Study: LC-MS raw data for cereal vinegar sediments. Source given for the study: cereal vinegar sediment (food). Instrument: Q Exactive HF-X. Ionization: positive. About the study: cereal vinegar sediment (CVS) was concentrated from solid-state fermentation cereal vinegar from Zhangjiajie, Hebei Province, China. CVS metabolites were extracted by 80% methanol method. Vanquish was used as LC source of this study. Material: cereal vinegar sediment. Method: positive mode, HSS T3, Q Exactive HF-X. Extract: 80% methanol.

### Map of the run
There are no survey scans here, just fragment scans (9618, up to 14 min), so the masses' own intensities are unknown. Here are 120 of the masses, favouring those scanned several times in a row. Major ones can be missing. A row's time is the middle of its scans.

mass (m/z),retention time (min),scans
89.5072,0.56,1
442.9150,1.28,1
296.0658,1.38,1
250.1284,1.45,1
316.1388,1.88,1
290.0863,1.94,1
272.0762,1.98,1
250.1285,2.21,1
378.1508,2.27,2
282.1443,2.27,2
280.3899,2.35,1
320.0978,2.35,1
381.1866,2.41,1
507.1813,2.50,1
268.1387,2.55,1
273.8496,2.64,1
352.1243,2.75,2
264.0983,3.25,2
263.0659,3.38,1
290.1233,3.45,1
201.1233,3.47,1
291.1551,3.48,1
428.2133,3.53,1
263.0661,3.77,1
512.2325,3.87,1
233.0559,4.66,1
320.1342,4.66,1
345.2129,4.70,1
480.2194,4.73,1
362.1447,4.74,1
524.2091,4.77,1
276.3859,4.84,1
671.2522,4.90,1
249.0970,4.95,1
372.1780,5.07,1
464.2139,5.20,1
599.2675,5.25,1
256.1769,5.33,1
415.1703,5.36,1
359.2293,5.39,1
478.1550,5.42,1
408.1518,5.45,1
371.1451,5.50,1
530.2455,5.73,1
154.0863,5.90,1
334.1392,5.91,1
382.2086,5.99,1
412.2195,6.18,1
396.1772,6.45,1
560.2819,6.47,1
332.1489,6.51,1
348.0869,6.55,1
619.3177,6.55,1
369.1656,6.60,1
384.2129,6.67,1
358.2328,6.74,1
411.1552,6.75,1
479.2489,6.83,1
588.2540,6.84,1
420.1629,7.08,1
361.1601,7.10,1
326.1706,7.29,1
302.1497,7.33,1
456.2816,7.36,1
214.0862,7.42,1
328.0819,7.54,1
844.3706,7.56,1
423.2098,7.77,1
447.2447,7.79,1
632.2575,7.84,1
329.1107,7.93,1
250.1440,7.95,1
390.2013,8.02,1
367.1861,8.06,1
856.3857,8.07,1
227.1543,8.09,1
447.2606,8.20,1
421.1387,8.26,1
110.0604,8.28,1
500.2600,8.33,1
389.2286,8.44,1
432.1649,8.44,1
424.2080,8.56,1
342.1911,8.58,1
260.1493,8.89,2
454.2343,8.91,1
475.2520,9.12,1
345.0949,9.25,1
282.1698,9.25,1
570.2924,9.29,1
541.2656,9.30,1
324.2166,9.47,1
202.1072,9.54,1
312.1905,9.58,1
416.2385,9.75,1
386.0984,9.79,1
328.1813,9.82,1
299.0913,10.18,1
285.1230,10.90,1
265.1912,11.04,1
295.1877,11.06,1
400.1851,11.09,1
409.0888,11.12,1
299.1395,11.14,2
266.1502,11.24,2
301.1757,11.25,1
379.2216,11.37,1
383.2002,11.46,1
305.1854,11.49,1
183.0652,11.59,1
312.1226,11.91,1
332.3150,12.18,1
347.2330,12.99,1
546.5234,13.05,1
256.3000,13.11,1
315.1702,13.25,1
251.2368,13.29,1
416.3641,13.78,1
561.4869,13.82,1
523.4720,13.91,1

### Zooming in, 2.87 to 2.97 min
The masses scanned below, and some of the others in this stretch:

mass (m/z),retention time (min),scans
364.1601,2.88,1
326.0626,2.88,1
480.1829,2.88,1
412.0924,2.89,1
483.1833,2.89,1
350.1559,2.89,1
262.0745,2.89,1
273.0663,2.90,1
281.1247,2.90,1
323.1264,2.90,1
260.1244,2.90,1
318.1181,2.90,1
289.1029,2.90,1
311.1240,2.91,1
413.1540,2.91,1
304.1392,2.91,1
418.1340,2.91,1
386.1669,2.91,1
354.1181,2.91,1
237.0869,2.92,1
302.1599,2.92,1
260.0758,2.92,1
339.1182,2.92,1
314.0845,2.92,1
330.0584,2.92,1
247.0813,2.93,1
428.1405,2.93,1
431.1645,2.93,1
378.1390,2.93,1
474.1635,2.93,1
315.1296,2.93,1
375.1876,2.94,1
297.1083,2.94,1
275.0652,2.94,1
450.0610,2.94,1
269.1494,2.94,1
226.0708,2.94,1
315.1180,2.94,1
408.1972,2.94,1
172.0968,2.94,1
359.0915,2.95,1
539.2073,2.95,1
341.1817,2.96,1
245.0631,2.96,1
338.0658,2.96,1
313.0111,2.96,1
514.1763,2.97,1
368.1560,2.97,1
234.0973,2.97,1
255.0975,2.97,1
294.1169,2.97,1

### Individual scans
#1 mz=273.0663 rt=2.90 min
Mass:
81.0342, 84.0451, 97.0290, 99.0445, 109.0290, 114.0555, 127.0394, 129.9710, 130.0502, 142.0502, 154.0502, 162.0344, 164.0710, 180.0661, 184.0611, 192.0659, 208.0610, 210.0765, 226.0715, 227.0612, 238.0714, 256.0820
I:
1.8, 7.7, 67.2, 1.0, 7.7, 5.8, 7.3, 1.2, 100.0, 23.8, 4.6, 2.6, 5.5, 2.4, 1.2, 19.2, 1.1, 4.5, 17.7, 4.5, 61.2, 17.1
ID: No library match. No confident formula. Fragments with one fitting formula: 142.0502 C6H8NO3+, 130.0502 C5H8NO3+, 114.0555 C5H8NO2+, 109.0290 C6H5O2+, 84.0451 C4H6NO+.

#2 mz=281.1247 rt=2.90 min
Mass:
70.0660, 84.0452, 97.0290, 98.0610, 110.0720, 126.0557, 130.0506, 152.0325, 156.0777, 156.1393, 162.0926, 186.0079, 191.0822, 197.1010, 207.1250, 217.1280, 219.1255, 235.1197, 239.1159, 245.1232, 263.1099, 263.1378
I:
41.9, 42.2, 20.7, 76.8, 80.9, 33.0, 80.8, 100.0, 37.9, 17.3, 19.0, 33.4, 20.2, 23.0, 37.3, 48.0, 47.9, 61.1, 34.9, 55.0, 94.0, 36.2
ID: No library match. No confident formula. Mass differences fit C2H2O to 239.1159, CH2O2 to 235.1197, C2H2O3 to 207.1250. Fragments with one fitting formula: 156.0777 C6H10N3O2+, 130.0506 C5H8NO3+, 126.0557 C6H8NO2+, 110.0720 C5H8N3+, 98.0610 C5H8NO+, 97.0290 C5H5O2+, 84.0452 C4H6NO+, 70.0660 C4H8N+.

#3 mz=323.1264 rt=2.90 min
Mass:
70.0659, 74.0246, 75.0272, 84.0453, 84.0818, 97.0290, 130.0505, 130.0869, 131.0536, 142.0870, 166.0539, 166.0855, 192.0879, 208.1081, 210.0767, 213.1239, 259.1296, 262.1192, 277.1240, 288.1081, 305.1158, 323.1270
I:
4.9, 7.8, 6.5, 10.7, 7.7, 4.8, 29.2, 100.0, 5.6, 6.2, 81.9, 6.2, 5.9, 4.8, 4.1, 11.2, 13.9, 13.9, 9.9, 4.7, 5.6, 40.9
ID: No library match. Formula candidates: C12H23N2O6S+, score 0.50. Fragments with one fitting formula: 142.0870 C7H12NO2+, 130.0869 C6H12NO2+, 130.0505 C5H8NO3+, 84.0818 C5H10N+, 84.0453 C4H6NO+, 74.0246 C2H4NO2+.

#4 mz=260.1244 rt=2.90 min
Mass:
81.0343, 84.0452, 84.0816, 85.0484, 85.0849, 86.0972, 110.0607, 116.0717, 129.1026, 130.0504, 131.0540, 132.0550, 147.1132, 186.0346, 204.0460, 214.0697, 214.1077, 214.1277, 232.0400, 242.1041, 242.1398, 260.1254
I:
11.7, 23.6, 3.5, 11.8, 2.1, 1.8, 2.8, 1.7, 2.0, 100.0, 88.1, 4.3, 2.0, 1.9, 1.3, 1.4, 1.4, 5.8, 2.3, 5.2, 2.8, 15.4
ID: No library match. No confident formula. Fragments with one fitting formula: 130.0504 C5H8NO3+, 84.0452 C4H6NO+, 81.0343 C5H5O+.

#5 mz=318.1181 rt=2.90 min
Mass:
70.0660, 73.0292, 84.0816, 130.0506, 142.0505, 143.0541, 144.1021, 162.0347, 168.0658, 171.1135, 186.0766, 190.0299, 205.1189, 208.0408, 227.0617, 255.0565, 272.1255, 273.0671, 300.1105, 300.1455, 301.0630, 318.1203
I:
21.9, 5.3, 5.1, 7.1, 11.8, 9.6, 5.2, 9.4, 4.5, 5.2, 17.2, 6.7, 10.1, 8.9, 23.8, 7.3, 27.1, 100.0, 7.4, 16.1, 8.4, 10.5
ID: Tentative composition C13H20NO8+. This ion alone may not settle the call.

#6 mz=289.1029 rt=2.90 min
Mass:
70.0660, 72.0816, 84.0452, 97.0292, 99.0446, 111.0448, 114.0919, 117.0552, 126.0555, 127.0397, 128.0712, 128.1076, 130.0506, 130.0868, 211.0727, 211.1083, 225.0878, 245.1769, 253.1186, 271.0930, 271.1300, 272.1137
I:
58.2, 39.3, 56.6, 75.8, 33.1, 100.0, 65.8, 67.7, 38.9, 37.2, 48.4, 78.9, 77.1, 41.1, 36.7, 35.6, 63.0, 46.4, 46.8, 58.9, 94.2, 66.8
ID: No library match. No confident formula. Mass differences fit H2O to 271.0930, CH2O2 + H2O to 225.0878. Fragments with one fitting formula: 130.0868 C6H12NO2+, 130.0506 C5H8NO3+, 128.1076 C7H14NO+, 128.0712 C6H10NO2+, 127.0397 C6H7O3+, 126.0555 C6H8NO2+, 117.0552 C5H9O3+, 114.0919 C6H12NO+, 111.0448 C6H7O2+, 99.0446 C5H7O2+, 97.0292 C5H5O2+, 84.0452 C4H6NO+, 72.0816 C4H10N+, 70.0660 C4H8N+.

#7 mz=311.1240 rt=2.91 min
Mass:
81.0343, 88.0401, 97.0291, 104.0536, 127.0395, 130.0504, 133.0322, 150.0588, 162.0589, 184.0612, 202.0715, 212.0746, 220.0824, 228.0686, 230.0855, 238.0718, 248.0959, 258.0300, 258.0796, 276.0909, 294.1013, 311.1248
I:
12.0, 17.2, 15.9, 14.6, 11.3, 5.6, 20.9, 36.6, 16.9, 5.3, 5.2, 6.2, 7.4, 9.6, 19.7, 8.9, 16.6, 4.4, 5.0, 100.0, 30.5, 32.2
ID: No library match. No confident formula. Fragments with one fitting formula: 130.0504 C5H8NO3+, 127.0395 C6H7O3+, 97.0291 C5H5O2+, 88.0401 C3H6NO2+, 81.0343 C5H5O+.

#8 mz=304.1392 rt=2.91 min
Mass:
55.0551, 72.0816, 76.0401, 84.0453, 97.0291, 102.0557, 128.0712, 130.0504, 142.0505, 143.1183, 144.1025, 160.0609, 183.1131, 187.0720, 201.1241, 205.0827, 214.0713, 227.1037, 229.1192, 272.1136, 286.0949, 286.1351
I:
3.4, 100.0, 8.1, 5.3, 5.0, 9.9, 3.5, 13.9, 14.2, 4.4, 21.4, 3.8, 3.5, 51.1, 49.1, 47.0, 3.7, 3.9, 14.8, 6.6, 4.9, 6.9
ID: Tentative composition C13H22NO7+.

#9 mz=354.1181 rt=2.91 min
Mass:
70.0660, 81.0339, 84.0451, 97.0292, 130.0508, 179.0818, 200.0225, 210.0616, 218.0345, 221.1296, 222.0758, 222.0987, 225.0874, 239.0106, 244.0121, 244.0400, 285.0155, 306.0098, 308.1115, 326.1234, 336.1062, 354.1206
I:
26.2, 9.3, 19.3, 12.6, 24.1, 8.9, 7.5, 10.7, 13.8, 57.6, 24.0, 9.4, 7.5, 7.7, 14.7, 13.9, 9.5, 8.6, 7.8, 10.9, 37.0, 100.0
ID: Probably not a sample metabolite as such: calcium adduct ion, CaC11H23N4O5Na+.

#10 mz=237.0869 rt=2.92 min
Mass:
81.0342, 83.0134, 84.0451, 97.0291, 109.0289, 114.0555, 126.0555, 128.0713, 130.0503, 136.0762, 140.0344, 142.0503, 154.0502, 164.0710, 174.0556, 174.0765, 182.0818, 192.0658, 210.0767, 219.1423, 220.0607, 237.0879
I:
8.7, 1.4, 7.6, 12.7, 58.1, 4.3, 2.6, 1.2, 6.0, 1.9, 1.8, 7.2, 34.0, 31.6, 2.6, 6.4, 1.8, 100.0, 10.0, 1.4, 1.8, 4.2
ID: The ion is C11H13N2O4+.
Fragment ions:
81.0342 = C5H5O+
84.0451 = C4H6NO+
97.0291 = C5H5O2+
109.0289 = C6H5O2+
114.0555 = C5H8NO2+
130.0503 = C5H8NO3+
142.0503 = C6H8NO3+ (C5H5NO lost)
154.0502 = C7H8NO3+ (C4H5NO lost)
164.0710 = C9H10NO2+ (C2H3NO2 lost)
192.0658 = C10H10NO3+ (CH3NO lost)
210.0767 = C10H12NO4+ (HCN lost)
237.0879 = C11H13N2O4+ precursor

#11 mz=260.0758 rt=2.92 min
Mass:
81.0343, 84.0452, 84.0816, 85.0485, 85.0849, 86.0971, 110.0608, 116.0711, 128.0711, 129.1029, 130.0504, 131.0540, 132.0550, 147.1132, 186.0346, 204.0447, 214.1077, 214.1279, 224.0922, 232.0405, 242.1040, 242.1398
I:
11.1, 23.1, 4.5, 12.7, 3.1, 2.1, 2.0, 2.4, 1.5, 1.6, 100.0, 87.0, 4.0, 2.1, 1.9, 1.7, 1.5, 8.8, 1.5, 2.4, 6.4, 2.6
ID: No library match. No confident formula. Mass differences fit C6H8O6 to 84.0452. Fragments with one fitting formula: 130.0504 C5H8NO3+, 84.0452 C4H6NO+, 81.0343 C5H5O+.

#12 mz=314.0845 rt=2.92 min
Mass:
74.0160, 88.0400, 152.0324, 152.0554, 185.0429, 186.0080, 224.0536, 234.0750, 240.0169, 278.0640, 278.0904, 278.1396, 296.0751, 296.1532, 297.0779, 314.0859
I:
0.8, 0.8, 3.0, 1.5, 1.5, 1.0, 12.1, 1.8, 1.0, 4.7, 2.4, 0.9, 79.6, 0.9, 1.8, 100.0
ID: Tentatively N-Fructosyl pyroglutamate, O=C(O)C1CCC(=O)N1CC1(O)OC(CO)C(O)C1O or a related isomer (C11H17NO8, [M+Na]+).
Fragment ions:
224.0536 = C8H11NNaO5+ (C3H6O3 lost)
296.0751 = C11H15NNaO7+ (H2O lost)
314.0859 = C11H17NNaO8+ precursor
Possible structures for C11H17NO8 [M+Na]+ (probability):
N-Fructosyl pyroglutamate, O=C(O)C1CCC(=O)N1CC1(O)OC(CO)C(O)C1O: 0.18
O=C(O)C1CCC(=O)N1CC1(O)OCC(O)C(O)C1O: 0.09
not listed: 0.73

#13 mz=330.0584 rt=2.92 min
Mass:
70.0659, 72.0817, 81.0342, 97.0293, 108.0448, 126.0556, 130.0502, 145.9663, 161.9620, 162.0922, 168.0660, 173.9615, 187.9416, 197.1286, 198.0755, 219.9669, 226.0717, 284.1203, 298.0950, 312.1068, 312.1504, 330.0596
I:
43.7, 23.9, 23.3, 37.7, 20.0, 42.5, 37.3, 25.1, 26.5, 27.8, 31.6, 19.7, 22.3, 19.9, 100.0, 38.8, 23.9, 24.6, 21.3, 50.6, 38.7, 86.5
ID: Appears at about the same time as scan 12, and together they fit one molecule, C11H17NO8, as [M+Na]+ there and [M+K]+ here. Without that clue: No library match. No confident formula. Fragments with one fitting formula: 168.0660 C8H10NO3+, 130.0502 C5H8NO3+, 126.0556 C6H8NO2+, 108.0448 C6H6NO+, 97.0293 C5H5O2+, 81.0342 C5H5O+, 72.0817 C4H10N+, 70.0659 C4H8N+.

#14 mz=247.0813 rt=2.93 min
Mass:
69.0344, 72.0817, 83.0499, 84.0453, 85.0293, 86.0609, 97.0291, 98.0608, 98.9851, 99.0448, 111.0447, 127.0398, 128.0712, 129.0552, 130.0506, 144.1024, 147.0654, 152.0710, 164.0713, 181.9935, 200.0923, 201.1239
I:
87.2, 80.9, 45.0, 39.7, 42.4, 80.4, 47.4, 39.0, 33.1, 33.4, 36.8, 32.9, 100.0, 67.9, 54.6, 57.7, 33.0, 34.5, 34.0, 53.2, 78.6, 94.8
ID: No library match. No confident formula. Mass differences fit C6H10O5 to 85.0293. Fragments with one fitting formula: 152.0710 C8H10NO2+, 130.0506 C5H8NO3+, 129.0552 C6H9O3+, 128.0712 C6H10NO2+, 127.0398 C6H7O3+, 111.0447 C6H7O2+, 99.0448 C5H7O2+, 98.0608 C5H8NO+, 97.0291 C5H5O2+, 86.0609 C4H8NO+, 85.0293 C4H5O2+, 84.0453 C4H6NO+, 83.0499 C5H7O+, 72.0817 C4H10N+, 69.0344 C4H5O+.

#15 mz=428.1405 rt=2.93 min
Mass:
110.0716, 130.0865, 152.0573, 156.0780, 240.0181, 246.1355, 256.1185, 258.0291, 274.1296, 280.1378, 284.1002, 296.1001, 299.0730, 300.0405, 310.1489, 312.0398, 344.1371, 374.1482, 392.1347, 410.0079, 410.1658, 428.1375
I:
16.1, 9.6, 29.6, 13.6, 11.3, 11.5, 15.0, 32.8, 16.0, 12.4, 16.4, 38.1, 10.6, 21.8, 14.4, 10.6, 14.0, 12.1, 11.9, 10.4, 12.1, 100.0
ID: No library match. No confident formula. Mass differences fit C5H8O4 to 296.1001. Fragments with one fitting formula: 110.0716 C5H8N3+.

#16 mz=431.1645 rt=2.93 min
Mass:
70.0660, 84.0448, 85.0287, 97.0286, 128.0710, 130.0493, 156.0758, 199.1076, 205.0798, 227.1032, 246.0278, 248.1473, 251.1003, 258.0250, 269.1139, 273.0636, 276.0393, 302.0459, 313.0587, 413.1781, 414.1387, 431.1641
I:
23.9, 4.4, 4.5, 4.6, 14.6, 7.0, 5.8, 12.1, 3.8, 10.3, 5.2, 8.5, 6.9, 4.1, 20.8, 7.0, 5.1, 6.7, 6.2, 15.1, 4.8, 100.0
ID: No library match. No confident formula. Mass differences fit C6H10O5 to 269.1139. Fragments with one fitting formula: 128.0710 C6H10NO2+, 97.0286 C5H5O2+, 85.0287 C4H5O2+, 84.0448 C4H6NO+, 70.0660 C4H8N+.

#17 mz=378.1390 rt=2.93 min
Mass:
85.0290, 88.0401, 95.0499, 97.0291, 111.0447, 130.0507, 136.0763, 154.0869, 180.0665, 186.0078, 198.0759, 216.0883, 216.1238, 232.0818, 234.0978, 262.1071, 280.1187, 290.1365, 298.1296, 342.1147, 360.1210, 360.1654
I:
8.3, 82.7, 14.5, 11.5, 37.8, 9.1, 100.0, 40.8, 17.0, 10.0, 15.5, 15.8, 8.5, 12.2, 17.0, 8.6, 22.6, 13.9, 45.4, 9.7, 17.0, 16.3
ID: The ion is C15H24NO10+.
Fragment ions:
85.0290 = C4H5O2+
88.0401 = C3H6NO2+
95.0499 = C6H7O+
97.0291 = C5H5O2+
111.0447 = C6H7O2+
130.0507 = C5H8NO3+
136.0763 = C8H10NO+
154.0869 = C8H12NO2+
180.0665 = C9H10NO3+
216.0883 = C9H14NO5+
216.1238 = C10H18NO4+
232.0818 = C9H14NO6+
234.0978 = C9H16NO6+
280.1187 = C14H18NO5+
298.1296 = C14H20NO6+ (CH4O4 lost)

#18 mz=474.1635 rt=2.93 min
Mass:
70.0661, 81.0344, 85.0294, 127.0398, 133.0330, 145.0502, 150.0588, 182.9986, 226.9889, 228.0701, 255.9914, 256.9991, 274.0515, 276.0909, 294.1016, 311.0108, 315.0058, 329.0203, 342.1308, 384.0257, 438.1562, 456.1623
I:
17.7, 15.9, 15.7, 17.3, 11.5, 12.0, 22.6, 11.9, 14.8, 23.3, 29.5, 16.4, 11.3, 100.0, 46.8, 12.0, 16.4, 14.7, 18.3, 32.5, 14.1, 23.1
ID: Likely formula C17H31NO12S ([M+H]+, ion C17H32NO12S+).
Fragment ions:
70.0661 = C4H8N+
81.0344 = C5H5O+
85.0294 = C4H5O2+
127.0398 = C6H7O3+
133.0330 = C5H9O2S+
145.0502 = C6H9O4+
150.0588 = C5H12NO2S+
182.9986 = C7H5NO3S+•
226.9889 = C8H5NO5S+•
228.0701 = C10H14NO3S+
255.9914 = C9H6NO6S+
256.9991 = C9H7NO6S+•
276.0909 = C11H18NO5S+
294.1016 = C11H20NO6S+

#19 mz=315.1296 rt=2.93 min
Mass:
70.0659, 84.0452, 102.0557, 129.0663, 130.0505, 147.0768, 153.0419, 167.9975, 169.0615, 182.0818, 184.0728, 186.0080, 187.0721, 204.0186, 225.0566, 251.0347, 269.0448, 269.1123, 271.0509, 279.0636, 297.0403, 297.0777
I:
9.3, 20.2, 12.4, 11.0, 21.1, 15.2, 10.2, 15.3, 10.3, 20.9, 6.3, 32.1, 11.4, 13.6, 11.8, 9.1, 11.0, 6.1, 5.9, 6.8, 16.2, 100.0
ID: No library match. No confident formula. Fragments with one fitting formula: 169.0615 C7H9N2O3+, 147.0768 C5H11N2O3+, 130.0505 C5H8NO3+, 129.0663 C5H9N2O2+, 102.0557 C4H8NO2+, 84.0452 C4H6NO+, 70.0659 C4H8N+.

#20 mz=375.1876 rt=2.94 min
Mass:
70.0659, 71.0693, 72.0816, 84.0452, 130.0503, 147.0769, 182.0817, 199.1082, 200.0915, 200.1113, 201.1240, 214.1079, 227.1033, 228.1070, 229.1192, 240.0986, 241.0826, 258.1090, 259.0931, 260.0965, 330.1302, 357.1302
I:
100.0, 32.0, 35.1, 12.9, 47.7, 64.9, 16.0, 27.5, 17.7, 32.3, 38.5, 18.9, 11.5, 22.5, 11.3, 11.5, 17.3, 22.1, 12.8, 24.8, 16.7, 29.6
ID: Likely formula C15H26N4O7 ([M+H]+, ion C15H27N4O7+).
Fragment ions:
70.0659 = C4H8N+
72.0816 = C4H10N+
84.0452 = C4H6NO+
130.0503 = C5H8NO3+
147.0769 = C5H11N2O3+
182.0817 = C9H12NO3+
199.1082 = C9H15N2O3+
200.0915 = C7H12N4O3+•
201.1240 = C9H17N2O3+
214.1079 = C10H16NO4+
227.1033 = C10H15N2O4+
229.1192 = C10H17N2O4+
240.0986 = C10H14N3O4+
241.0826 = C10H13N2O5+
258.1090 = C10H16N3O5+
259.0931 = C10H15N2O6+
330.1302 = C13H20N3O7+ (C2H7N lost)

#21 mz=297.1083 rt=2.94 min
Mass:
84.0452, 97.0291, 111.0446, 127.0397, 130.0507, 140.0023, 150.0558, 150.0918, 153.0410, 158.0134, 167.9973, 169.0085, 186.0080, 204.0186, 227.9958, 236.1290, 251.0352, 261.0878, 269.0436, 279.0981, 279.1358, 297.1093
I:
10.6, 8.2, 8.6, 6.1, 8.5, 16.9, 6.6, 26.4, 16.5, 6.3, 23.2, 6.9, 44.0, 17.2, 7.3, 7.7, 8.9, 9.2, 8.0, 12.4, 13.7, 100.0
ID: Tentative composition C13H17N2O6+.

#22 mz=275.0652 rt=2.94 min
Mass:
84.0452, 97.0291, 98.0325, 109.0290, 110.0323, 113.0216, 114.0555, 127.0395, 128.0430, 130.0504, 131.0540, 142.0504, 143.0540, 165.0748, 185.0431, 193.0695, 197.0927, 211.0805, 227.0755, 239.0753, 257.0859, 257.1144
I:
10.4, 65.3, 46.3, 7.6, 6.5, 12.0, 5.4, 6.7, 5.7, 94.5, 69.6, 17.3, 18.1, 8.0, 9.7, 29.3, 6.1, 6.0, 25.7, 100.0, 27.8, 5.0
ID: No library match. No confident formula. Fragments with one fitting formula: 142.0504 C6H8NO3+, 130.0504 C5H8NO3+, 127.0395 C6H7O3+, 114.0555 C5H8NO2+, 109.0290 C6H5O2+, 97.0291 C5H5O2+, 84.0452 C4H6NO+.

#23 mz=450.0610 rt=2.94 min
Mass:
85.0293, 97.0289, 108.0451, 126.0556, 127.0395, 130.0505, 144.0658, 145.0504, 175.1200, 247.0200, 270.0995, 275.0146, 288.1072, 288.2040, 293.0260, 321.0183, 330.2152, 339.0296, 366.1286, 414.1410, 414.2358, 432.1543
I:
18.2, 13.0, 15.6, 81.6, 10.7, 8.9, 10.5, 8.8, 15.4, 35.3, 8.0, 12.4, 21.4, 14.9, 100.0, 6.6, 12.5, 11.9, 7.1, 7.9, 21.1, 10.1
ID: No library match. No confident formula. Fragments with one fitting formula: 145.0504 C6H9O4+, 144.0658 C6H10NO3+, 130.0505 C5H8NO3+, 127.0395 C6H7O3+, 126.0556 C6H8NO2+, 108.0451 C6H6NO+, 97.0289 C5H5O2+, 85.0293 C4H5O2+.

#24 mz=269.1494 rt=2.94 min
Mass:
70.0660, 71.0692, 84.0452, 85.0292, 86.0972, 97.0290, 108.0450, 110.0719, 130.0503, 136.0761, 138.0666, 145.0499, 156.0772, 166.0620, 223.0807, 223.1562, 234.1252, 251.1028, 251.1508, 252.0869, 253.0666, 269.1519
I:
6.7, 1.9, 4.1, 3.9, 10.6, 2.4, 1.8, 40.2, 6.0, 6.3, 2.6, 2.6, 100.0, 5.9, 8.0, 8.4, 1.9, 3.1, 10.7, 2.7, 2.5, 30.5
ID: Tentative composition C13H21N2O4+. The call may need more than this one scan.

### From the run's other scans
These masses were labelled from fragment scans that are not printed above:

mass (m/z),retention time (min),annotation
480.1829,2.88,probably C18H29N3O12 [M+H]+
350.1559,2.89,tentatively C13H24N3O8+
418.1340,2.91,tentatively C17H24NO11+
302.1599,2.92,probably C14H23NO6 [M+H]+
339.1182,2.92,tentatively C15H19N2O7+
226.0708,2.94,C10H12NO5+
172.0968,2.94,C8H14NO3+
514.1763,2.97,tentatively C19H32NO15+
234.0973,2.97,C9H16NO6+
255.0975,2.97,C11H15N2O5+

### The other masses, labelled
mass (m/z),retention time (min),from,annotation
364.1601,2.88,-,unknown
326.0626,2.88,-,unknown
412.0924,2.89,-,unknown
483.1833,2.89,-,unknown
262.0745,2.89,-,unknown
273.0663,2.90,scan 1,unknown
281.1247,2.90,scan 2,unknown
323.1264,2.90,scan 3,unknown
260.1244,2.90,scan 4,unknown
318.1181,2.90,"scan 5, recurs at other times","tentatively C13H20NO8+ (perhaps background, or a peak's tail)"
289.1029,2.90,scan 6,unknown
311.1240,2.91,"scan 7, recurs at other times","unknown (perhaps background, or a peak's tail)"
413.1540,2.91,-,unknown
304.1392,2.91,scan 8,tentatively C13H22NO7+
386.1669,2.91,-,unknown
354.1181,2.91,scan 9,probably a calcium adduct ion
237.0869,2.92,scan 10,C11H13N2O4+
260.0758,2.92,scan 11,unknown
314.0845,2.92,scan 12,"tentatively N-Fructosyl pyroglutamate or an isomer, C11H17NO8 [M+Na]+"
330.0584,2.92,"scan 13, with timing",probably [M+K]+ of the molecule that gives 314.0845 (tentatively N-Fructosyl pyroglutamate or an isomer)
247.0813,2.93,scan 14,unknown
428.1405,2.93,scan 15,unknown
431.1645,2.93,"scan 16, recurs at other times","unknown (perhaps background, or a peak's tail)"
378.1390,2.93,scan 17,C15H24NO10+
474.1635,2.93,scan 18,probably C17H31NO12S [M+H]+
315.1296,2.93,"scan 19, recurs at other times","unknown (perhaps background, or a peak's tail)"
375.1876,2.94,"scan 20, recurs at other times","probably C15H26N4O7 [M+H]+ (perhaps background, or a peak's tail)"
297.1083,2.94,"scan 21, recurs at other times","tentatively C13H17N2O6+ (perhaps background, or a peak's tail)"
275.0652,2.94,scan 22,unknown
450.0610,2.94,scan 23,unknown
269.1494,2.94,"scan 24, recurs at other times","tentatively C13H21N2O4+ (perhaps background, or a peak's tail)"
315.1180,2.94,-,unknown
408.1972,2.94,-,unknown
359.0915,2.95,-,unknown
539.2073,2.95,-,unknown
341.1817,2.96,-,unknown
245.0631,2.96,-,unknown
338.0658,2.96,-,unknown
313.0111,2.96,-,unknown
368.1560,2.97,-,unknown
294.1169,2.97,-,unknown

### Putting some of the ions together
- At 2.92 min, 2 masses probably come from one molecule, tentatively N-Fructosyl pyroglutamate or an isomer (C11H17NO8): 314.0845 [M+Na]+ and 330.0584 [M+K]+.